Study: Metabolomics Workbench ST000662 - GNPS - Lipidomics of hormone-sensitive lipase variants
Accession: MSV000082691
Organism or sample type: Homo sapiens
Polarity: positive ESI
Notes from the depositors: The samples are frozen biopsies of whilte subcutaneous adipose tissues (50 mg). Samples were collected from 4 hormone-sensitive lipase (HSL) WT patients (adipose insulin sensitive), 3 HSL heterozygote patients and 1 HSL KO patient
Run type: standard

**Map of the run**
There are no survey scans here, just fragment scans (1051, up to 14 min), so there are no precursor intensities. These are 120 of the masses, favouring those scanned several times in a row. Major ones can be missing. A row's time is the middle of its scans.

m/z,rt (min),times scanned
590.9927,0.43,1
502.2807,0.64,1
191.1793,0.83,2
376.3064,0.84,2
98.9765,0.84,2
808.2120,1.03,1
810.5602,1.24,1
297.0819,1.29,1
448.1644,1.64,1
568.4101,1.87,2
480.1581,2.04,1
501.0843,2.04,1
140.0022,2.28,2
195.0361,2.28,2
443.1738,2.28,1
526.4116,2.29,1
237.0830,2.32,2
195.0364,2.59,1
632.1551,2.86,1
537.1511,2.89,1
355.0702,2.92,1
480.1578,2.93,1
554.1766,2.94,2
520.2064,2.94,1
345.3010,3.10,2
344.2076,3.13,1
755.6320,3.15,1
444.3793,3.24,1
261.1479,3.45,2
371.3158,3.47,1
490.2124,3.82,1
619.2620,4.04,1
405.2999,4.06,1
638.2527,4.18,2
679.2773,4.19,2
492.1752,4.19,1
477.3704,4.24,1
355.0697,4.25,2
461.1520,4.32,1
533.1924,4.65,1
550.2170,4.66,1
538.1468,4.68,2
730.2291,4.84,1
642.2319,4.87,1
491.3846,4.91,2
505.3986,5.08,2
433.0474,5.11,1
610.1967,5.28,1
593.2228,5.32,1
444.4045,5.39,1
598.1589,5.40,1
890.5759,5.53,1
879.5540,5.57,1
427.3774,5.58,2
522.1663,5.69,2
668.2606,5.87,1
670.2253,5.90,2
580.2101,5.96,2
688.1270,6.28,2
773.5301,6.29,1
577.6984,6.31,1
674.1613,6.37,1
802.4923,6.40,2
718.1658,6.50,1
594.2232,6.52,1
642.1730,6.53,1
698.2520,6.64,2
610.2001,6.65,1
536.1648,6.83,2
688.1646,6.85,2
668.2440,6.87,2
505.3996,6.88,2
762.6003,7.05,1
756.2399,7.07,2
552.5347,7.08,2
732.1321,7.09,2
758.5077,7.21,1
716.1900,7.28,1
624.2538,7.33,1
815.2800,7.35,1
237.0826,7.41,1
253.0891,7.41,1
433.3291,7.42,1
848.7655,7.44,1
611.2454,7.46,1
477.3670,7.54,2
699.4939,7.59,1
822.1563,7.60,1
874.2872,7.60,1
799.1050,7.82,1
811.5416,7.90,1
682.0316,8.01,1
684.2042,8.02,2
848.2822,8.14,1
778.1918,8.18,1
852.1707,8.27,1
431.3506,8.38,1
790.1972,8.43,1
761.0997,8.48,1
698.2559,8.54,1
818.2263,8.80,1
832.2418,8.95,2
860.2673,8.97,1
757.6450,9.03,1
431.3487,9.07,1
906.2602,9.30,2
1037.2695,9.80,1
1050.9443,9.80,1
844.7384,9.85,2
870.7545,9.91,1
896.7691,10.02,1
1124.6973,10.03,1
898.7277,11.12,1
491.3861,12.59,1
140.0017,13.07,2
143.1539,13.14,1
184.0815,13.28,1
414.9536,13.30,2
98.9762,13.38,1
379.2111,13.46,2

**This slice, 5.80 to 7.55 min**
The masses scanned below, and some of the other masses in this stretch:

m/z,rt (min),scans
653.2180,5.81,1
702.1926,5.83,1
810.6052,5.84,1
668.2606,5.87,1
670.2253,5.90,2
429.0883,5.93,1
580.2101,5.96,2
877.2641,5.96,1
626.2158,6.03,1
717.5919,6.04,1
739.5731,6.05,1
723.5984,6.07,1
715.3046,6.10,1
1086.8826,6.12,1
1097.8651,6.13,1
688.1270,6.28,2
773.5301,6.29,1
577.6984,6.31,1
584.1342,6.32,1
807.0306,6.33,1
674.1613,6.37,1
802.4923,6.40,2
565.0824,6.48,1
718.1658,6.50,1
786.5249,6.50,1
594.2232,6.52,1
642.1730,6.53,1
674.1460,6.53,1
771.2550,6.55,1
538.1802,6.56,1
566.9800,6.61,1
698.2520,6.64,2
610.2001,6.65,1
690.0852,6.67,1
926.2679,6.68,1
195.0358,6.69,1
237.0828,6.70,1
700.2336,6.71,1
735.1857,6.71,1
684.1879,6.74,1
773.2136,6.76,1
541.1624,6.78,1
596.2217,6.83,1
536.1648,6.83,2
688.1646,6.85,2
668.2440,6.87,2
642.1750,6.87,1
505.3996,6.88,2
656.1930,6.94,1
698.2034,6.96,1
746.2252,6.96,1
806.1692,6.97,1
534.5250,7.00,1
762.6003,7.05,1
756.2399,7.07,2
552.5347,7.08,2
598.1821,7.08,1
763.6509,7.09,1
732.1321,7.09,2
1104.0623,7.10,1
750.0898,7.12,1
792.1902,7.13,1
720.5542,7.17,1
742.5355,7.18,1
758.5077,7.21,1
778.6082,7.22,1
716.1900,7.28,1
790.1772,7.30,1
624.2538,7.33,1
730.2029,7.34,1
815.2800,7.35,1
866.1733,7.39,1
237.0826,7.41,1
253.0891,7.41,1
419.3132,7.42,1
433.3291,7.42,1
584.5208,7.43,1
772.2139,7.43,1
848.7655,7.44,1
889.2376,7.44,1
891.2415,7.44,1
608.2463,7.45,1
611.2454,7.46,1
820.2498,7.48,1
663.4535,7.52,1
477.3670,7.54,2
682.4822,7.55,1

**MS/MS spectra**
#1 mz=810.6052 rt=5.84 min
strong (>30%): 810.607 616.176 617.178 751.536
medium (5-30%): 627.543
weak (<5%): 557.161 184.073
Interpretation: Tentative composition C46H85NO8P+. This scan alone may not settle the call.

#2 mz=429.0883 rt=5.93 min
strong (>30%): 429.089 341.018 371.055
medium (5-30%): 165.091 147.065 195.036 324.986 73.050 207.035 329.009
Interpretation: Likely siloxane background ion.

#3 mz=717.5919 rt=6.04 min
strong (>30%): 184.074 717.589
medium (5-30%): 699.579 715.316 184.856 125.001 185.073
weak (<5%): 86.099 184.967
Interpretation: sphingomyelin; SM 35:1;O2; C40H81N2O6P; [M+H]+. Sum composition; the individual chains are not resolved.
Peak formulas, by exact mass:
- m/z 125.001 C2H6O4P+
- m/z 184.074 C5H15NO4P+
- m/z 699.579 C40H80N2O5P+ (H2O lost)
- m/z 717.589 C40H82N2O6P+ (precursor)

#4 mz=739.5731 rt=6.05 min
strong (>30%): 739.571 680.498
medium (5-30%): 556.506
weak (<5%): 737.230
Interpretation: Elutes with scan 3, and the two masses fit one molecule, C40H81N2O6P, as [M+H]+ there and [M+Na]+ here. That would make the ion C40H81N2NaO6P+.
Peak formulas, by exact mass:
- m/z 680.498 C37H72NNaO6P+ (C3H9N lost)
- m/z 739.571 C40H81N2NaO6P+ (precursor)

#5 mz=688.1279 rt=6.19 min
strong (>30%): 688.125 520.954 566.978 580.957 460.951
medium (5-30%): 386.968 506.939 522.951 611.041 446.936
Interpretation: Likely inorganic or metal-containing ion.

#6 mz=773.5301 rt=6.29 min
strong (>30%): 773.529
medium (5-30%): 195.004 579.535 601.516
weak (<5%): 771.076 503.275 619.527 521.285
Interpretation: Likely formula C40H79O10P ([M+Na]+, ion C40H79NaO10P+). Likely class: Glycerophospholipids.
Peak formulas, by exact mass:
- m/z 503.275 C23H45NaO8P+
- m/z 773.529 C40H79NaO10P+ (precursor)

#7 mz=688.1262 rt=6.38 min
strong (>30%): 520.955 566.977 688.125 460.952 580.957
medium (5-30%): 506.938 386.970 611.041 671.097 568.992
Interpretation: Likely inorganic or metal-containing ion.

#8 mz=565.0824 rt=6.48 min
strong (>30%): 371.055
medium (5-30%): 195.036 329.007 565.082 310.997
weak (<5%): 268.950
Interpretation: Ranked ion formulas (unconfirmed): C27H22N2O8PS+ 0.12.

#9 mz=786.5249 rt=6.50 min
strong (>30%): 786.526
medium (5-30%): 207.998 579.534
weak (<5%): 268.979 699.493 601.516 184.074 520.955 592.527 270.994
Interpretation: Likely formula C40H78NO10P ([M+Na]+, ion C40H78NNaO10P+). Likely class: Glycerophospholipids.
Peak formulas, by exact mass:
- m/z 207.998 C3H8NNaO6P+
- m/z 786.526 C40H78NNaO10P+ (precursor)

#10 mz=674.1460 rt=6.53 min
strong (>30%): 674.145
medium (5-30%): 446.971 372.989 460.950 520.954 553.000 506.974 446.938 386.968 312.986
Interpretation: Likely inorganic or metal-containing ion.

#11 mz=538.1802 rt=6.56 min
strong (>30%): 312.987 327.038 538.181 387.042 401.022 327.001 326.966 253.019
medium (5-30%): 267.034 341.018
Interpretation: No annotation.

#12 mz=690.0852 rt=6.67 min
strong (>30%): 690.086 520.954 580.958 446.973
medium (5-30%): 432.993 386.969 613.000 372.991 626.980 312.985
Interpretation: Likely inorganic or metal-containing ion.

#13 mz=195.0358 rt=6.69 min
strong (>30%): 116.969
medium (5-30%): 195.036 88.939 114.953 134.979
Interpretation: Likely inorganic or metal-containing ion.

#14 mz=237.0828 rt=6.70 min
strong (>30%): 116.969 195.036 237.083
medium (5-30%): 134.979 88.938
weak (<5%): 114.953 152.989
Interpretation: Likely inorganic or metal-containing ion.

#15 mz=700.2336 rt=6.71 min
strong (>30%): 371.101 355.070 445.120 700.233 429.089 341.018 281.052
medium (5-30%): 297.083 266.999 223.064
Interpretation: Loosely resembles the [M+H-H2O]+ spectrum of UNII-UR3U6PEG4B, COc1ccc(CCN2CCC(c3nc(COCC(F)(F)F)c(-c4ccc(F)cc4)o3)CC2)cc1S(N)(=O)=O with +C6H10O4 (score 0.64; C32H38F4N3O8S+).

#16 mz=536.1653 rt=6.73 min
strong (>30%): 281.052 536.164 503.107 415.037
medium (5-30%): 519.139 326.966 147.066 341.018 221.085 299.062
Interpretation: Likely siloxane background ion.

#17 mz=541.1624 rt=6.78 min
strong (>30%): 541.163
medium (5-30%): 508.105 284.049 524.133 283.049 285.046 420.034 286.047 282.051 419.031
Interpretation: Ranked ion formulas (unconfirmed): C19H33N4O10S2+ 0.23.

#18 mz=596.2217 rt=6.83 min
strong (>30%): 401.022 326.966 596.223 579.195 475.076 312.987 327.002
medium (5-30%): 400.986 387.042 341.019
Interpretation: Precursor loses NH3 to 579.195. Ranked ion formulas (unconfirmed): C24H38NO16+ 0.20.

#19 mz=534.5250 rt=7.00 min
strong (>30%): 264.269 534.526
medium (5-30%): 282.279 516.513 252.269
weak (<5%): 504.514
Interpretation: The ion is C35H68NO2+. Likely class: Sphingolipids.
Peak formulas, by exact mass:
- m/z 252.269 C17H34N+
- m/z 264.269 C18H34N+
- m/z 282.279 C18H36NO+
- m/z 504.514 C34H66NO+ (CH2O lost)
- m/z 516.513 C35H66NO+ (H2O lost)
- m/z 534.526 C35H68NO2+ (precursor)

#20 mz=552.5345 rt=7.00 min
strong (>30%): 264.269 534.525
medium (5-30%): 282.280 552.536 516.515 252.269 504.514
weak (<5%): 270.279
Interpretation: Lipid: Cer 18:1;O2/17:0 (C35H69NO3, [M+H]+).
Peak formulas, by exact mass:
- m/z 252.269 C17H34N+
- m/z 264.269 C18H34N+
- m/z 282.280 C18H36NO+
- m/z 504.514 C34H66NO+ (CH4O2 lost)
- m/z 516.515 C35H66NO+ (2 H2O lost)
- m/z 534.525 C35H68NO2+ (H2O lost)
- m/z 552.536 C35H70NO3+ (precursor)

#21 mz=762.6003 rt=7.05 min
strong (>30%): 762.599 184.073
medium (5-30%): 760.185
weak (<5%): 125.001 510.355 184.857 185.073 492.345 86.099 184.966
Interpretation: phosphatidylcholine; PC 34:0; C42H84NO8P; [M+H]+. Sum composition; the individual chains are not resolved.
Peak formulas, by exact mass:
- m/z 125.001 C2H6O4P+
- m/z 184.073 C5H15NO4P+
- m/z 492.345 C25H51NO6P+
- m/z 510.355 C25H53NO7P+
- m/z 762.599 C42H85NO8P+ (precursor)

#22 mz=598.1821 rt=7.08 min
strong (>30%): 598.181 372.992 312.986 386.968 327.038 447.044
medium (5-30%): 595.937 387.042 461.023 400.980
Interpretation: Ranked ion formulas (unconfirmed): C27H33N3NaO9S+ 0.09.

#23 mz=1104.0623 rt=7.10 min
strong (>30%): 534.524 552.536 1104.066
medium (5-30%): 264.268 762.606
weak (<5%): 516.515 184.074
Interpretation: Elutes with scan 20, and the two masses fit one molecule, C35H69NO3, as [M+H]+ there and [2M+H]+ here. The ion is then C70H139N2O6+.

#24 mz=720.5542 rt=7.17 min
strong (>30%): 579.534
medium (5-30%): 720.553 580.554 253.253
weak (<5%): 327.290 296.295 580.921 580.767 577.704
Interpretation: Fragments are those of a phosphatidylethanolamine. Mass fits PE 34:0, C39H78NO8P, as [M+H]+.
Peak formulas, by exact mass:
- m/z 253.253 C17H33O+
- m/z 296.295 C19H38NO+
- m/z 327.290 C20H39O3+
- m/z 579.534 C37H71O4+
- m/z 720.553 C39H79NO8P+ (precursor)

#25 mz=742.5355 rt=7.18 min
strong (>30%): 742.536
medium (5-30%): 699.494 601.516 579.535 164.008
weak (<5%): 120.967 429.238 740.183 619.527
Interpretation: Elutes with scan 24, and the two masses fit one molecule, C39H78NO8P, as [M+H]+ there and [M+Na]+ here. Tentatively the lipid PE 34:0 (C39H78NO8P, [M+Na]+).
Peak formulas, by exact mass:
- m/z 164.008 C2H8NNaO4P+
- m/z 429.238 C20H39NaO6P+
- m/z 601.516 C37H70NaO4+
- m/z 619.527 C37H72NaO5+
- m/z 699.494 C37H73NaO8P+ (C2H5N lost)
- m/z 742.536 C39H78NNaO8P+ (precursor)

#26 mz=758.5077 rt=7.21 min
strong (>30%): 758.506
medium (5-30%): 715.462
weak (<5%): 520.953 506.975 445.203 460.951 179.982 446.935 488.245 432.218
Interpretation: Comes out with scan 24, and together they fit one molecule, C39H78NO8P, as [M+H]+ there and [M+K]+ here. Likely the lipid PE 34:0 (C39H78NO8P, [M+K]+). Another ion of the same compound would help confirm this.
Peak formulas, by exact mass:
- m/z 179.982 C2H8KNO4P+
- m/z 715.462 C37H73KO8P+ (C2H5N lost)
- m/z 758.506 C39H78KNO8P+ (precursor)

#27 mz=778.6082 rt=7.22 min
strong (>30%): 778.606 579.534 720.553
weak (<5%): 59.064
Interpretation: Tentative composition C44H86NNaO6P+. Another ion of the same compound would help confirm this.

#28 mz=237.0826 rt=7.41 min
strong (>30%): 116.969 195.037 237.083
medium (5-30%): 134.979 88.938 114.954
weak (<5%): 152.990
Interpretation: Likely inorganic or metal-containing ion.

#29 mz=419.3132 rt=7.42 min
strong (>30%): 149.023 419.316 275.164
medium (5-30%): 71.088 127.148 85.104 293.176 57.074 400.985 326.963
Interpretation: Fragments with one fitting formula: 127.148 C9H19+. Ranked ion formulas (unconfirmed): C26H43O4+ 0.32. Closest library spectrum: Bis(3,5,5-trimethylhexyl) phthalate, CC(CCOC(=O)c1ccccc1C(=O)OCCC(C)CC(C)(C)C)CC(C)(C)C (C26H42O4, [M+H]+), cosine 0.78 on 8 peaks; too weak to name it.

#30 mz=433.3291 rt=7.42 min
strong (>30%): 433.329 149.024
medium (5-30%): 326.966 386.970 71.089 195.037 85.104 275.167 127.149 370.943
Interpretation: The ion is C27H45O4+.

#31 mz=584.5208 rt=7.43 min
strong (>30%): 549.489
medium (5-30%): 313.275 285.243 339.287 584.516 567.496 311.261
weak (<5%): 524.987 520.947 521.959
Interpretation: Likely formula C35H66O5 ([M+NH4]+, ion C35H70NO5+). Likely class: Glycerolipids.
Peak formulas, by exact mass:
- m/z 285.243 C17H33O3+
- m/z 313.275 C19H37O3+
- m/z 339.287 C21H39O3+
- m/z 549.489 C35H65O4+ (H2O + NH3 lost)
- m/z 567.496 C35H67O5+ (NH3 lost)

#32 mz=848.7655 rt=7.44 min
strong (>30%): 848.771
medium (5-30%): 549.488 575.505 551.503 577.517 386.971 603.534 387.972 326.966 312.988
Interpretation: Level 3: TG 50:2 | C53H98O6 | [M+NH4]+. Only the total of carbons and double bonds is known.
Peak formulas, by exact mass:
- m/z 549.488 C35H65O4+
- m/z 551.503 C35H67O4+
- m/z 575.505 C37H67O4+
- m/z 577.517 C37H69O4+
- m/z 603.534 C39H71O4+
- m/z 848.771 C53H102NO6+ (precursor)

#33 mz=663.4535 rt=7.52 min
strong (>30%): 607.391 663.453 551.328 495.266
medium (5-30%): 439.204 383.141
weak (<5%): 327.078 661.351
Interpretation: Level 2: Tris(2,4-di-tert-butylphenyl)phosphate | C42H63O4P | [M+H]+ | CC(C)(C)c1ccc(OP(=O)(Oc2ccc(C(C)(C)C)cc2C(C)(C)C)Oc2ccc(C(C)(C)C)cc2C(C)(C)C)c(C(C)(C)C)c1 A positional isomer or stereoisomer could give the same spectrum. Compound class: Organic phosphoric acids and derivatives.
Peak formulas, by exact mass:
- m/z 383.141 C22H24O4P+
- m/z 439.204 C26H32O4P+
- m/z 495.266 C30H40O4P+
- m/z 551.328 C34H48O4P+
- m/z 607.391 C38H56O4P+ (C4H8 lost)
- m/z 663.453 C42H64O4P+ (precursor)

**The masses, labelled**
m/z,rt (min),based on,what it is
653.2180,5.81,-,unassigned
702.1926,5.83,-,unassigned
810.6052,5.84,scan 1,tentatively C46H85NO8P+
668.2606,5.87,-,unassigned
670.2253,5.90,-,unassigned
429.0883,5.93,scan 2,probably a siloxane background ion
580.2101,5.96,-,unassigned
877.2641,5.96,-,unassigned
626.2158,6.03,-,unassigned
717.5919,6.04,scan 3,"SM 35:1;O2, C40H81N2O6P [M+H]+"
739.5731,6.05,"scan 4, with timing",probably [M+Na]+ of the molecule that gives 717.5919 (SM 35:1;O2)
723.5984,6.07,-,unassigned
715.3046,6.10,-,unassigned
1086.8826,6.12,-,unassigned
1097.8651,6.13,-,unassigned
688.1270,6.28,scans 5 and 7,probably an inorganic or metal-containing ion
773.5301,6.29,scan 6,probably C40H79O10P [M+Na]+
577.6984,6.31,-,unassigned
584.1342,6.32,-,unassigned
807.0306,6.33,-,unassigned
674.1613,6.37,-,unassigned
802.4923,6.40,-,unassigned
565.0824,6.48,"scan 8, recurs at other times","unassigned (perhaps background, or a peak's tail)"
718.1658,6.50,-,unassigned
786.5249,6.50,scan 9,probably C40H78NO10P [M+Na]+
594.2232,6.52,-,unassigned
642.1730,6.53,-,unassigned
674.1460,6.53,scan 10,probably an inorganic or metal-containing ion
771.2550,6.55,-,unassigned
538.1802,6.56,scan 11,unassigned
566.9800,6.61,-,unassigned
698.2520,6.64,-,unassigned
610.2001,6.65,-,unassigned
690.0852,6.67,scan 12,probably an inorganic or metal-containing ion
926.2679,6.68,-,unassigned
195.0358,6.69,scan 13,probably an inorganic or metal-containing ion
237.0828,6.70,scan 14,probably an inorganic or metal-containing ion
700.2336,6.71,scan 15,unassigned
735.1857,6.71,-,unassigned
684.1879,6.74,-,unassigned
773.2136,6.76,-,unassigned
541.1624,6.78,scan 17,unassigned
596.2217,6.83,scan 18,unassigned
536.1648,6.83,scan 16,probably a siloxane background ion
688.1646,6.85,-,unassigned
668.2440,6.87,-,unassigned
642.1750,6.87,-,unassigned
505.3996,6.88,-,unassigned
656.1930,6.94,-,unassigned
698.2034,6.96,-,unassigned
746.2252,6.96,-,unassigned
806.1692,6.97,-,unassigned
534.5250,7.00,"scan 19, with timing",probably [M+H-H2O]+ of the molecule that gives 552.5347 (Cer 18:1;O2/17:0)
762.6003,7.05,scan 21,"PC 34:0, C42H84NO8P [M+H]+"
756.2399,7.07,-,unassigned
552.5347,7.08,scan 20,"Cer 18:1;O2/17:0, C35H69NO3 [M+H]+"
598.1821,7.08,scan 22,unassigned
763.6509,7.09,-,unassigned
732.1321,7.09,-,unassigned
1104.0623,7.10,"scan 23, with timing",probably [2M+H]+ of the molecule that gives 552.5347 (Cer 18:1;O2/17:0)
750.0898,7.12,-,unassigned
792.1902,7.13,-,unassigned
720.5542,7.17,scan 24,"PE 34:0, C39H78NO8P [M+H]+"
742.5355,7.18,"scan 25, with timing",probably [M+Na]+ of the molecule that gives 720.5542 (PE 34:0)
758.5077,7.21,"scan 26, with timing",probably [M+K]+ of the molecule that gives 720.5542 (PE 34:0)
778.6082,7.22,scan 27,tentatively C44H86NNaO6P+
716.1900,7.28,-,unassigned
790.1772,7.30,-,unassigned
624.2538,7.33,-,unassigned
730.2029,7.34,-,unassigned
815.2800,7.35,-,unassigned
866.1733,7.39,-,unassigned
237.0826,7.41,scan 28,probably an inorganic or metal-containing ion
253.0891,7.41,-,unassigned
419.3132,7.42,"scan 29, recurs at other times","unassigned (perhaps background, or a peak's tail)"
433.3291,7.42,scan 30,probably C27H45O4+
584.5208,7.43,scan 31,probably C35H66O5 [M+NH4]+
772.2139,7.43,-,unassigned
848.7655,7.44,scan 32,"TG 50:2, C53H98O6 [M+NH4]+"
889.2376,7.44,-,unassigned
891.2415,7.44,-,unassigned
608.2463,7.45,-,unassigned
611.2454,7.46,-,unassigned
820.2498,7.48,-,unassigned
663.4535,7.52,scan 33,"putatively Tris(2,4-di-tert-butylphenyl)phosphate, C42H63O4P [M+H]+, usually a lab contaminant"
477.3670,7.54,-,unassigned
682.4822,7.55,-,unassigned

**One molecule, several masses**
- At 6.04 min, 2 masses probably come from one molecule, SM 35:1;O2 (C40H81N2O6P): 717.5919 [M+H]+ and 739.5731 [M+Na]+.
- At 7.08 min, 3 masses probably come from one molecule, Cer 18:1;O2/17:0 (C35H69NO3): 552.5347 [M+H]+, 534.5250 [M+H-H2O]+ and 1104.0623 [2M+H]+.
- At 7.17 min, 3 masses probably come from one molecule, PE 34:0 (C39H78NO8P): 720.5542 [M+H]+, 742.5355 [M+Na]+ and 758.5077 [M+K]+.